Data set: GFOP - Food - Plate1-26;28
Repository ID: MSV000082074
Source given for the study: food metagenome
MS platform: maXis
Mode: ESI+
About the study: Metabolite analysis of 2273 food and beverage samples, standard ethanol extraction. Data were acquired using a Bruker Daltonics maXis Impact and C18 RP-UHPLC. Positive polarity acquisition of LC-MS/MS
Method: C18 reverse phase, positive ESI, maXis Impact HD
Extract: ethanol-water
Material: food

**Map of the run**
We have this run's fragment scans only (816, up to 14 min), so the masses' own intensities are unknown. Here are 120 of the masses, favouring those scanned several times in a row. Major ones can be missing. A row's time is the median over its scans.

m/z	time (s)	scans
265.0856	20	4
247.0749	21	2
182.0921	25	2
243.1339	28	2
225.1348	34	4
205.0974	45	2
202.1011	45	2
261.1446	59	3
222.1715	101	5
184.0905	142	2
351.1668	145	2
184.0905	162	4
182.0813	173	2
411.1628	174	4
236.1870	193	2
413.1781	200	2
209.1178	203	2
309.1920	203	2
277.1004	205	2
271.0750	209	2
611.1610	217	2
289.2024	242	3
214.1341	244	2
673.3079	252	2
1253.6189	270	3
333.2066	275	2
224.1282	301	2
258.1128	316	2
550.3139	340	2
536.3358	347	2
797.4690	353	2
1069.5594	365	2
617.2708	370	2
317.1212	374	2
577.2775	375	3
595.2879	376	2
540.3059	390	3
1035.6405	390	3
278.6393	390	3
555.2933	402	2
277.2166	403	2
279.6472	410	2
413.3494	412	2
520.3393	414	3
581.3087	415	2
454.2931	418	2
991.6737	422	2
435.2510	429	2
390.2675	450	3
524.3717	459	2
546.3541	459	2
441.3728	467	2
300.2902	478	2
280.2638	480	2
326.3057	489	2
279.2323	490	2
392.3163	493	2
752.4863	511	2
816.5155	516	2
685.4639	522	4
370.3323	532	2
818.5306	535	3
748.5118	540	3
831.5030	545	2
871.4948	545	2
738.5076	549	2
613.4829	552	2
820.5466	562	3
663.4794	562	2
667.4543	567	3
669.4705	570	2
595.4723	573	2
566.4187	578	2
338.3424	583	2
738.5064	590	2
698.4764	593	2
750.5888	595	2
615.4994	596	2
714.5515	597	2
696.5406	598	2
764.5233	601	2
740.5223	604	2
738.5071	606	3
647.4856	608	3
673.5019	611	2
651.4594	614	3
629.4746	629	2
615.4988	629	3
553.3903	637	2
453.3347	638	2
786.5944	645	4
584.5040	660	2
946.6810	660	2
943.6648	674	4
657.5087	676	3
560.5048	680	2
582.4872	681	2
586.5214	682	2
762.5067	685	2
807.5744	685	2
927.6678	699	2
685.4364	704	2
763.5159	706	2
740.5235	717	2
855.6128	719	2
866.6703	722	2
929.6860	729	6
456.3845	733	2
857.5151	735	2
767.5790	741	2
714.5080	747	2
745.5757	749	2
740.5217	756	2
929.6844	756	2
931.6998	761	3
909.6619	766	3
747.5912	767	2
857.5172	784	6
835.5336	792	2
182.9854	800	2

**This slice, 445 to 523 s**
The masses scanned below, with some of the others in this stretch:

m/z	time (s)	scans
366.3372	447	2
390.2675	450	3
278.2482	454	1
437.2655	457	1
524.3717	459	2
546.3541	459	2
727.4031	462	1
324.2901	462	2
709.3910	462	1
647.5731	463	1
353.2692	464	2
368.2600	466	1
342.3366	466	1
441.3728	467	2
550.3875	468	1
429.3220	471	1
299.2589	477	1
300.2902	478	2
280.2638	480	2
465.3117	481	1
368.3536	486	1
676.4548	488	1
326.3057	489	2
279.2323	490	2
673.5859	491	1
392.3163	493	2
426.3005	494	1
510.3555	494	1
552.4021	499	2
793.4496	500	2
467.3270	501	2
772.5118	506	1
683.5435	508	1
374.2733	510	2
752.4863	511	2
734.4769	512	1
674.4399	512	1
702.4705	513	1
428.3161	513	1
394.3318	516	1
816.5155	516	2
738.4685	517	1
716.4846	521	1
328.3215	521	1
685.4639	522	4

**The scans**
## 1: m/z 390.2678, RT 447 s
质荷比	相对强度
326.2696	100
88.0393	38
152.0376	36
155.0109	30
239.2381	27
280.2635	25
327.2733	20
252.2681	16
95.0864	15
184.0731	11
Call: Likely formula C20H39NO4S ([M+H]+, ion C20H40NO4S+). (p = 0.94).
Structure candidates for C20H39NO4S [M+H]+, most likely first:
- 2-(hexadecanoylamino)-3-methylsulfinylpropanoic acid, CCCCCCCCCCCCCCCC(=O)NC(CS(C)=O)C(=O)O (18%)
- something else (82%)

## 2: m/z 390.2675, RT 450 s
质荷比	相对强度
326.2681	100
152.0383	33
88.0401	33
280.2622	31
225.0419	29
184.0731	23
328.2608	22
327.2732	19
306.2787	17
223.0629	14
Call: Fragments: 326.2681 C19H36NO3+, 152.0383 C4H10NO3S+, 88.0401 C3H6NO2+. Likely formula C20H39NO4S ([M+H]+, ion C20H40NO4S+). (p = 0.92).
Structure candidates for C20H39NO4S [M+H]+, most likely first:
- 2-(hexadecanoylamino)-3-methylsulfinylpropanoic acid, CCCCCCCCCCCCCCCC(=O)NC(CS(C)=O)C(=O)O (18%)
- something else (82%)

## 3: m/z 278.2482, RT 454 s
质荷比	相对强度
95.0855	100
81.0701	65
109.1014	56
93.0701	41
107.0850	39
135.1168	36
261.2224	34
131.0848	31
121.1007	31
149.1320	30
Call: Ion formula C18H32NO+; adduct and structure open. (p = 0.98)

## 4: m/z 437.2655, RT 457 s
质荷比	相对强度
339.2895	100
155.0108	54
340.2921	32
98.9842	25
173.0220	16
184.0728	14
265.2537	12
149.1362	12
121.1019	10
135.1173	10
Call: Likely formula C21H41O7P ([M+H]+, ion C21H42O7P+). (p = 0.98) Class: Glycerophospholipids.

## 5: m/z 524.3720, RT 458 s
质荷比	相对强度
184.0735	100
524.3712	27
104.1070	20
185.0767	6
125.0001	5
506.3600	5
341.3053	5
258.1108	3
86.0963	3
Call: Assigned ions: 506.3600 C26H53NO6P+, 341.3053 C21H41O3+, 184.0735 C5H15NO4P+, 125.0001 C2H6O4P+, 104.1070 C5H14NO+. Fragments are those of a lysophosphatidylcholine. Mass fits LPC 18:0, C26H54NO7P, as [M+H]+.

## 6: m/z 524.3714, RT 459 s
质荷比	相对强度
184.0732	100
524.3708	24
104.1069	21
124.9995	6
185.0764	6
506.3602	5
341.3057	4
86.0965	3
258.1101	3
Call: Assigned ions: 184.0732 C5H15NO4P+, 104.1069 C5H14NO+. lysophosphatidylcholine; LPC 18:0; C26H54NO7P; [M+H]+.

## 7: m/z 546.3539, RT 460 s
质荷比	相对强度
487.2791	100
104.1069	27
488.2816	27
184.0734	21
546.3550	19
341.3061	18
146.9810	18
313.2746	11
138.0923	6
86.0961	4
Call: Comes out with scan 5, and together they fit one molecule, C26H54NO7P, as [M+H]+ there and [M+Na]+ here. Assigned product ions: 487.2791 C23H45NaO7P+, 104.1069 C5H14NO+. Tentative: LPC 18:0 (C26H54NO7P, [M+Na]+). The spectrum gives chain length, not branching or attachment site.

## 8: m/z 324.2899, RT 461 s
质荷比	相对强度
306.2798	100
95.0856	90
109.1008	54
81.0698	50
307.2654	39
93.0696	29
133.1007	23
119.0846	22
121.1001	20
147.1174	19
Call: Ion formula C20H38NO2+; adduct and structure open. (p = 1.00)

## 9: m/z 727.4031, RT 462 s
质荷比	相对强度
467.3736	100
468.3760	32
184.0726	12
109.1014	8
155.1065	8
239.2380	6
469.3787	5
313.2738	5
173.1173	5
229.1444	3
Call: Likely the lipid PI 25:1;O (C34H63O14P, [M+H]+). (p = 0.81)

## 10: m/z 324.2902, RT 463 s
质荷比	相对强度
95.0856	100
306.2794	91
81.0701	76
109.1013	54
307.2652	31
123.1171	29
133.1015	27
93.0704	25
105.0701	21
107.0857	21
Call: Assigned product ions: 306.2794 C20H36NO+, 133.1015 C10H13+, 123.1171 C9H15+, 109.1013 C8H13+, 95.0856 C7H11+, 81.0701 C6H9+. Ion formula C20H38NO2+; adduct and structure open. (p = 1.00)

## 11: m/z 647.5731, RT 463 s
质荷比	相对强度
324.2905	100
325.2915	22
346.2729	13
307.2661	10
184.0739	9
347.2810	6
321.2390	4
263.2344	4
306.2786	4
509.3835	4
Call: Ion formula probably C40H75N2O4+. (p = 0.62)

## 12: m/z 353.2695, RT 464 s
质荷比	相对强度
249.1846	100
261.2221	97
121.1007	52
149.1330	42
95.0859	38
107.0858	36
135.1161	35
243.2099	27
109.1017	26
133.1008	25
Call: Peaks explained: 261.2221 C18H29O+, 249.1846 C16H25O2+, 149.1330 C11H17+, 121.1007 C9H13+, 107.0858 C8H11+, 95.0859 C7H11+. Likely the lipid MG 18:3 (C21H36O4, [M+H]+). (p = 0.81)

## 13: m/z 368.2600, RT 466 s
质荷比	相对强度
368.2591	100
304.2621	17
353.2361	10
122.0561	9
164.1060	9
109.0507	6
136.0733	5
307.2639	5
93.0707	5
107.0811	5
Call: Fragments with one fitting formula: 109.0507 C4H5N4+, 107.0811 C3H11N2O2+. Formula: undetermined. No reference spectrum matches.

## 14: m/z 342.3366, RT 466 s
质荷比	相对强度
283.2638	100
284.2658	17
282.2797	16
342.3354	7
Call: Mass differences fit C3H9N to 283.2638. [M]+ of C21H44NO2; probably hexadecanoylcholine, CCCCCCCCCCCCCCCC(=O)OCC[N+](C)(C)C or a near isomer. (p = 0.73)

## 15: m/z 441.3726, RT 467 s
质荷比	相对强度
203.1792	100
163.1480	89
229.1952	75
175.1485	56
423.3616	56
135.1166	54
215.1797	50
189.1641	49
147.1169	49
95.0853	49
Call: Assigned product ions: 229.1952 C17H25+, 203.1792 C15H23+, 163.1480 C12H19+. Level 2: Soyaspongenol C | C30H48O2 | [M+H]+ | CC1(C)C=CC2(C)CCC3(C)C(=CCC4C5(C)CCC(O)C(C)(CO)C5CCC43C)C2C1

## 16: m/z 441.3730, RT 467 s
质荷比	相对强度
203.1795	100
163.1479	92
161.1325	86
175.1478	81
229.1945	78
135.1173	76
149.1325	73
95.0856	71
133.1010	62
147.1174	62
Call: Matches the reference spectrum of Soyaspongenol C. Formula C30H48O2, ion [M+H]+, structure CC1(C)C=CC2(C)CCC3(C)C(=CCC4C5(C)CCC(O)C(C)(CO)C5CCC43C)C2C1.

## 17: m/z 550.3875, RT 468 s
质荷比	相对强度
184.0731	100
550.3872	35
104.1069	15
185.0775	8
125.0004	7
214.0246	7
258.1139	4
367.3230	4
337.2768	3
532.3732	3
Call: Assigned ions: 184.0731 C5H15NO4P+, 104.1069 C5H14NO+. Level 3: LPC 20:1 | C28H56NO7P | [M+H]+.

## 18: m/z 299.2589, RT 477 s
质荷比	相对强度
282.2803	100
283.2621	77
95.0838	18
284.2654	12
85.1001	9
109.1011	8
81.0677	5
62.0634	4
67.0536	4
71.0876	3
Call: Ion formula C18H35O3+; adduct and structure open. This scan alone may not settle the call. Some main peaks are unassigned, so the spectrum may be mixed.

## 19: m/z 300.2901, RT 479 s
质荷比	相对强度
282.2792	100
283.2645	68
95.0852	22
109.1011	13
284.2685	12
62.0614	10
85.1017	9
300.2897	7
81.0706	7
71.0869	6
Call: Mass differences fit NH3 to 283.2645, H2O to 282.2792. [M+H]+ of C18H37NO2; probably Palmitoylethanolamide, CCCCCCCCCCCCCCCC(=O)NCCO or a near isomer. (p = 0.74)

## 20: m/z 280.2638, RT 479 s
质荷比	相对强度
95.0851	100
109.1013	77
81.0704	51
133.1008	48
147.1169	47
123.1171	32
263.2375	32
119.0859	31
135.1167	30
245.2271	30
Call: Mass differences fit NH3 to 263.2375, H2O + NH3 to 245.2271. A weak lead: FA 18:2 amide, C18H33NO, [M+H]+. (p = 0.65)

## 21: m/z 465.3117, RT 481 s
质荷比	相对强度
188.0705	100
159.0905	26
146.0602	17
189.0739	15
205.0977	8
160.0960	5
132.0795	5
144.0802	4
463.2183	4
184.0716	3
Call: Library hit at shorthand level: FA 18:3 amide of tryptophan | C29H40N2O3 | [M+H]+.

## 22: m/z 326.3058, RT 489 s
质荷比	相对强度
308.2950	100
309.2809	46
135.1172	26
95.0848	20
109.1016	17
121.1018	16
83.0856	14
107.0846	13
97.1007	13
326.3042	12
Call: Mass differences fit H2O to 308.2950. Fragment formulas: 308.2950 C20H38NO+, 135.1172 C10H15+, 121.1018 C9H13+, 109.1016 C8H13+, 95.0848 C7H11+, 83.0856 C6H11+. A weak lead: NAE 18:1, C20H39NO2, [M+H]+. (p = 0.52)

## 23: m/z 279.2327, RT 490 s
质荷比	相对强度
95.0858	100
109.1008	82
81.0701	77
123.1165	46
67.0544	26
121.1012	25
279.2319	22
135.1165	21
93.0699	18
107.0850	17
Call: [M+H]+ of FA 18:3, C18H30O2; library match, given at the level the spectrum supports.

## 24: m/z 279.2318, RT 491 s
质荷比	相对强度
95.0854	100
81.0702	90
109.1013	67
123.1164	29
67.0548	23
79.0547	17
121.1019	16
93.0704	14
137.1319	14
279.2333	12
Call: Peaks explained: 123.1164 C9H15+, 109.1013 C8H13+, 95.0854 C7H11+, 81.0702 C6H9+, 79.0547 C6H7+, 67.0548 C5H7+. [M+H]+ of FA 18:3, C18H30O2; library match, given at the level the spectrum supports. The chain is known only by its carbons and double bonds.

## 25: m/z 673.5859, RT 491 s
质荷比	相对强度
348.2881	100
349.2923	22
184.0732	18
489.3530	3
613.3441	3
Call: Appears at about the same time as scan 22, and the two masses fit one molecule, C20H39NO2, as [M+H]+ there and [2M+Na]+ here. The ion is then C40H78N2NaO4+.

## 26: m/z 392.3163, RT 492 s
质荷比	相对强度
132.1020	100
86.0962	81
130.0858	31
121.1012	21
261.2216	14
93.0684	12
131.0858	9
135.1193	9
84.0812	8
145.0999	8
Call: Likely formula C24H41NO3 ([M+H]+, ion C24H42NO3+). (p = 0.97)

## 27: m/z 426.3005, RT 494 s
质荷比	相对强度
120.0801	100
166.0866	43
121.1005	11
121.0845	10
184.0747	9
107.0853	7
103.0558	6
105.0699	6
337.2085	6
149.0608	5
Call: Likely formula C27H39NO3 ([M+H]+, ion C27H40NO3+). (p = 0.96)

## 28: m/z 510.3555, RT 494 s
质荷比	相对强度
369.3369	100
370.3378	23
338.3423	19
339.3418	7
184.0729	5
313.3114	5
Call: Level 3: LPE 20:0 | C25H52NO7P | [M+H]+.

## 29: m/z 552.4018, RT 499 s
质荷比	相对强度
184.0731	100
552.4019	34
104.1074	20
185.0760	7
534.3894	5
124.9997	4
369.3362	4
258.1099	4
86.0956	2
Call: Assigned ions: 184.0731 C5H15NO4P+, 124.9997 C2H6O4P+, 104.1074 C5H14NO+. [M+H]+ of LPC 20:0, C28H58NO7P (rule-based lipid annotation).

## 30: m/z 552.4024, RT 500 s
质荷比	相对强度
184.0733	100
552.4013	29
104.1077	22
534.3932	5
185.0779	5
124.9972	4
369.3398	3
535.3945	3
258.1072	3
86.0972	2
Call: Level 3: LPC 20:0 | C28H58NO7P | [M+H]+.

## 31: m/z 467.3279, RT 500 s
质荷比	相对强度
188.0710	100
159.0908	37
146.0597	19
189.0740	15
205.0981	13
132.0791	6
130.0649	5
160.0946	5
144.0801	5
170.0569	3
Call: Marker ions: 159.0908 tryptophan immonium. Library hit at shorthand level: FA 18:2 amide of tryptophan | C29H42N2O3 | [M+H]+.

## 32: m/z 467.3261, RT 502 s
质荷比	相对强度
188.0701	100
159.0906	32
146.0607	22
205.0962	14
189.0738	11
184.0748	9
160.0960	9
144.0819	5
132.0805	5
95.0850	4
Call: [M+H]+ of FA 18:2 amide of tryptophan, C29H42N2O3; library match, given at the level the spectrum supports.

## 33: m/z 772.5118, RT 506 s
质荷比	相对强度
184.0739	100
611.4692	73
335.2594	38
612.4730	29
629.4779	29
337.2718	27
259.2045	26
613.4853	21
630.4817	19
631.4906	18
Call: Mass differences fit C2H8NO4P to 631.4906. Ion formula probably C41H75NO10P+. (p = 0.78)

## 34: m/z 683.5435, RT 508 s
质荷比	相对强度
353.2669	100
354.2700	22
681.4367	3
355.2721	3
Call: Ion formula C38H76NaO8+; adduct and structure open. (p = 0.99)

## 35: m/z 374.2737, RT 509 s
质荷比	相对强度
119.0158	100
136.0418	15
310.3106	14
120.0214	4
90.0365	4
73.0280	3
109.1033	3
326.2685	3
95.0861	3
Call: Assigned product ions: 310.3106 C20H40NO+, 136.0418 C4H10NO2S+, 119.0158 C4H7O2S+, 90.0365 C3H8NS+. Formula C20H39NO3S ([M+H]+), rings plus double bonds: 2. No structure assigned.

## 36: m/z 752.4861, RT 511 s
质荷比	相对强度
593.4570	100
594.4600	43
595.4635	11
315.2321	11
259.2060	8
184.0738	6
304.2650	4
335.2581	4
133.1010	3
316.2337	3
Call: Assigned ions: 593.4570 C39H61O4+, 315.2321 C21H31O2+, 259.2060 C18H27O+, 184.0738 C5H15NO4P+. Ion formula probably C41H71NO9P+. (p = 0.74)

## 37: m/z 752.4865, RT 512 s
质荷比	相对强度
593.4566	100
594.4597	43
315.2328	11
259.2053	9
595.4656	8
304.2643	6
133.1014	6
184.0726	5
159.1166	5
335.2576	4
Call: Ion formula probably C41H71NO9P+. (p = 0.74)

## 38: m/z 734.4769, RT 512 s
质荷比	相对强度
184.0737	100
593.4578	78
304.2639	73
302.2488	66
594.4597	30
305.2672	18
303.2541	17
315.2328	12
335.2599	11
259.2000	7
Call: Ion formula C41H69NO8P+; adduct and structure open. (p = 1.00)

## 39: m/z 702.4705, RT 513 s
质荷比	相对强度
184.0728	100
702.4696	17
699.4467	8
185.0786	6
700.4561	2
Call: Ion formula probably C37H69NO9P+.

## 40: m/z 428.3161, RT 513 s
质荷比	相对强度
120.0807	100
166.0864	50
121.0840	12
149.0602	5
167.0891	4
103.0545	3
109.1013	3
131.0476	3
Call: [M+H]+ of FA 18:2 amide of phenylalanine, C27H41NO3; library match, given at the level the spectrum supports. The chain is known only by its carbons and double bonds.

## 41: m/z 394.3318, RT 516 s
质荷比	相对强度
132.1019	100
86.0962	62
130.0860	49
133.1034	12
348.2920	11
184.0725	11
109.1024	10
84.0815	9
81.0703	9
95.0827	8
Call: Peaks explained: 132.1019 C6H14NO2+, 130.0860 C6H12NO2+, 86.0962 C5H12N+. Likely the lipid FA 18:2 amide of leucine (C24H43NO3, [M+H]+). (p = 0.83)

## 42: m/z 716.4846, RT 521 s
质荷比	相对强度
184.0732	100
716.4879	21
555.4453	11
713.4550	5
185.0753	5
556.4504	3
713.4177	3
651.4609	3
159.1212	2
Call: A weak lead: PS O-32:3, C38H70NO9P, [M+H]+. (p = 0.57)

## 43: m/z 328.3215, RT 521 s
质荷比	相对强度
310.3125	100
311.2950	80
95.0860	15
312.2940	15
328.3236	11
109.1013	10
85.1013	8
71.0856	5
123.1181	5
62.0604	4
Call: Mass differences fit NH3 to 311.2950. Fragment formulas: 311.2950 C20H39O2+, 109.1013 C8H13+, 95.0860 C7H11+, 85.1013 C6H13+, 71.0856 C5H11+, 62.0604 C2H8NO+. Ion formula C20H42NO2+; adduct and structure open.

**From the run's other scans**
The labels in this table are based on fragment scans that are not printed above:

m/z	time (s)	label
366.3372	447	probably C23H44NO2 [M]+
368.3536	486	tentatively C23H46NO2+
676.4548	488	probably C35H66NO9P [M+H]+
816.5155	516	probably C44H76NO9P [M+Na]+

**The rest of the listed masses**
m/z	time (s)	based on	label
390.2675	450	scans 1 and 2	probably C20H39NO4S [M+H]+
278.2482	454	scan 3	C18H32NO+
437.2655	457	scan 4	probably C21H41O7P [M+H]+
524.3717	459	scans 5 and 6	LPC 18:0, C26H54NO7P [M+H]+
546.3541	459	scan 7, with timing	probably [M+Na]+ of the molecule that gives 524.3717 (LPC 18:0)
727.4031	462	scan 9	likely PI 25:1;O, C34H63O14P [M+H]+
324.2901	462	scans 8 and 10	C20H38NO2+
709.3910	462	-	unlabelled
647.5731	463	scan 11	tentatively C40H75N2O4+
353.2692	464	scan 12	likely MG 18:3, C21H36O4 [M+H]+
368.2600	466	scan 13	unlabelled
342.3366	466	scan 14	likely hexadecanoylcholine or an isomer, C21H44NO2 [M]+
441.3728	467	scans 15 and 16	putatively Soyaspongenol C, C30H48O2 [M+H]+
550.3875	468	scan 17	LPC 20:1, C28H56NO7P [M+H]+
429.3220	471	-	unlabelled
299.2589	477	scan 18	probably C18H35O3+ (the spectrum may be mixed)
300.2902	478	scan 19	likely Palmitoylethanolamide or an isomer, C18H37NO2 [M+H]+
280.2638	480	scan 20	tentatively FA 18:2 amide, C18H33NO [M+H]+
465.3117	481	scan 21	putatively FA 18:3 amide of tryptophan, C29H40N2O3 [M+H]+
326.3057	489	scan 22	tentatively NAE 18:1, C20H39NO2 [M+H]+
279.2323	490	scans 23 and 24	putatively FA 18:3, C18H30O2 [M+H]+
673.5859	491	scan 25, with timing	probably [2M+Na]+ of the molecule that gives 326.3057 (tentatively NAE 18:1)
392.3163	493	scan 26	probably C24H41NO3 [M+H]+
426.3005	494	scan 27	probably C27H39NO3 [M+H]+
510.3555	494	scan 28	LPE 20:0, C25H52NO7P [M+H]+
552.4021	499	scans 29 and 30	LPC 20:0, C28H58NO7P [M+H]+
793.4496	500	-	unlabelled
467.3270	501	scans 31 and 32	putatively FA 18:2 amide of tryptophan, C29H42N2O3 [M+H]+
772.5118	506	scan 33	tentatively C41H75NO10P+
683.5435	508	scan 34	C38H76NaO8+
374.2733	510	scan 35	probably C20H39NO3S [M+H]+
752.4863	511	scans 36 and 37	tentatively C41H71NO9P+
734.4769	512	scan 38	C41H69NO8P+
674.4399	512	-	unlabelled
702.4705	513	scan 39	tentatively C37H69NO9P+
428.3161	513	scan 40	putatively FA 18:2 amide of phenylalanine, C27H41NO3 [M+H]+
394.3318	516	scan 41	likely FA 18:2 amide of leucine, C24H43NO3 [M+H]+
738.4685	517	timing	probably [M+Na]+ of the molecule that gives 716.4846 (tentatively PS O-32:3)
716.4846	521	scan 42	tentatively PS O-32:3, C38H70NO9P [M+H]+
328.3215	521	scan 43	probably C20H42NO2+
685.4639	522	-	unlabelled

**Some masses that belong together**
- At 459 s, 2 masses probably come from one molecule, LPC 18:0 (C26H54NO7P): 524.3717 [M+H]+ and 546.3541 [M+Na]+.
- At 489 s, 2 masses probably come from one molecule, tentatively NAE 18:1 (C20H39NO2): 326.3057 [M+H]+ and 673.5859 [2M+Na]+.
- At 521 s, 2 masses probably come from one molecule, tentatively PS O-32:3 (C38H70NO9P): 716.4846 [M+H]+ and 738.4685 [M+Na]+.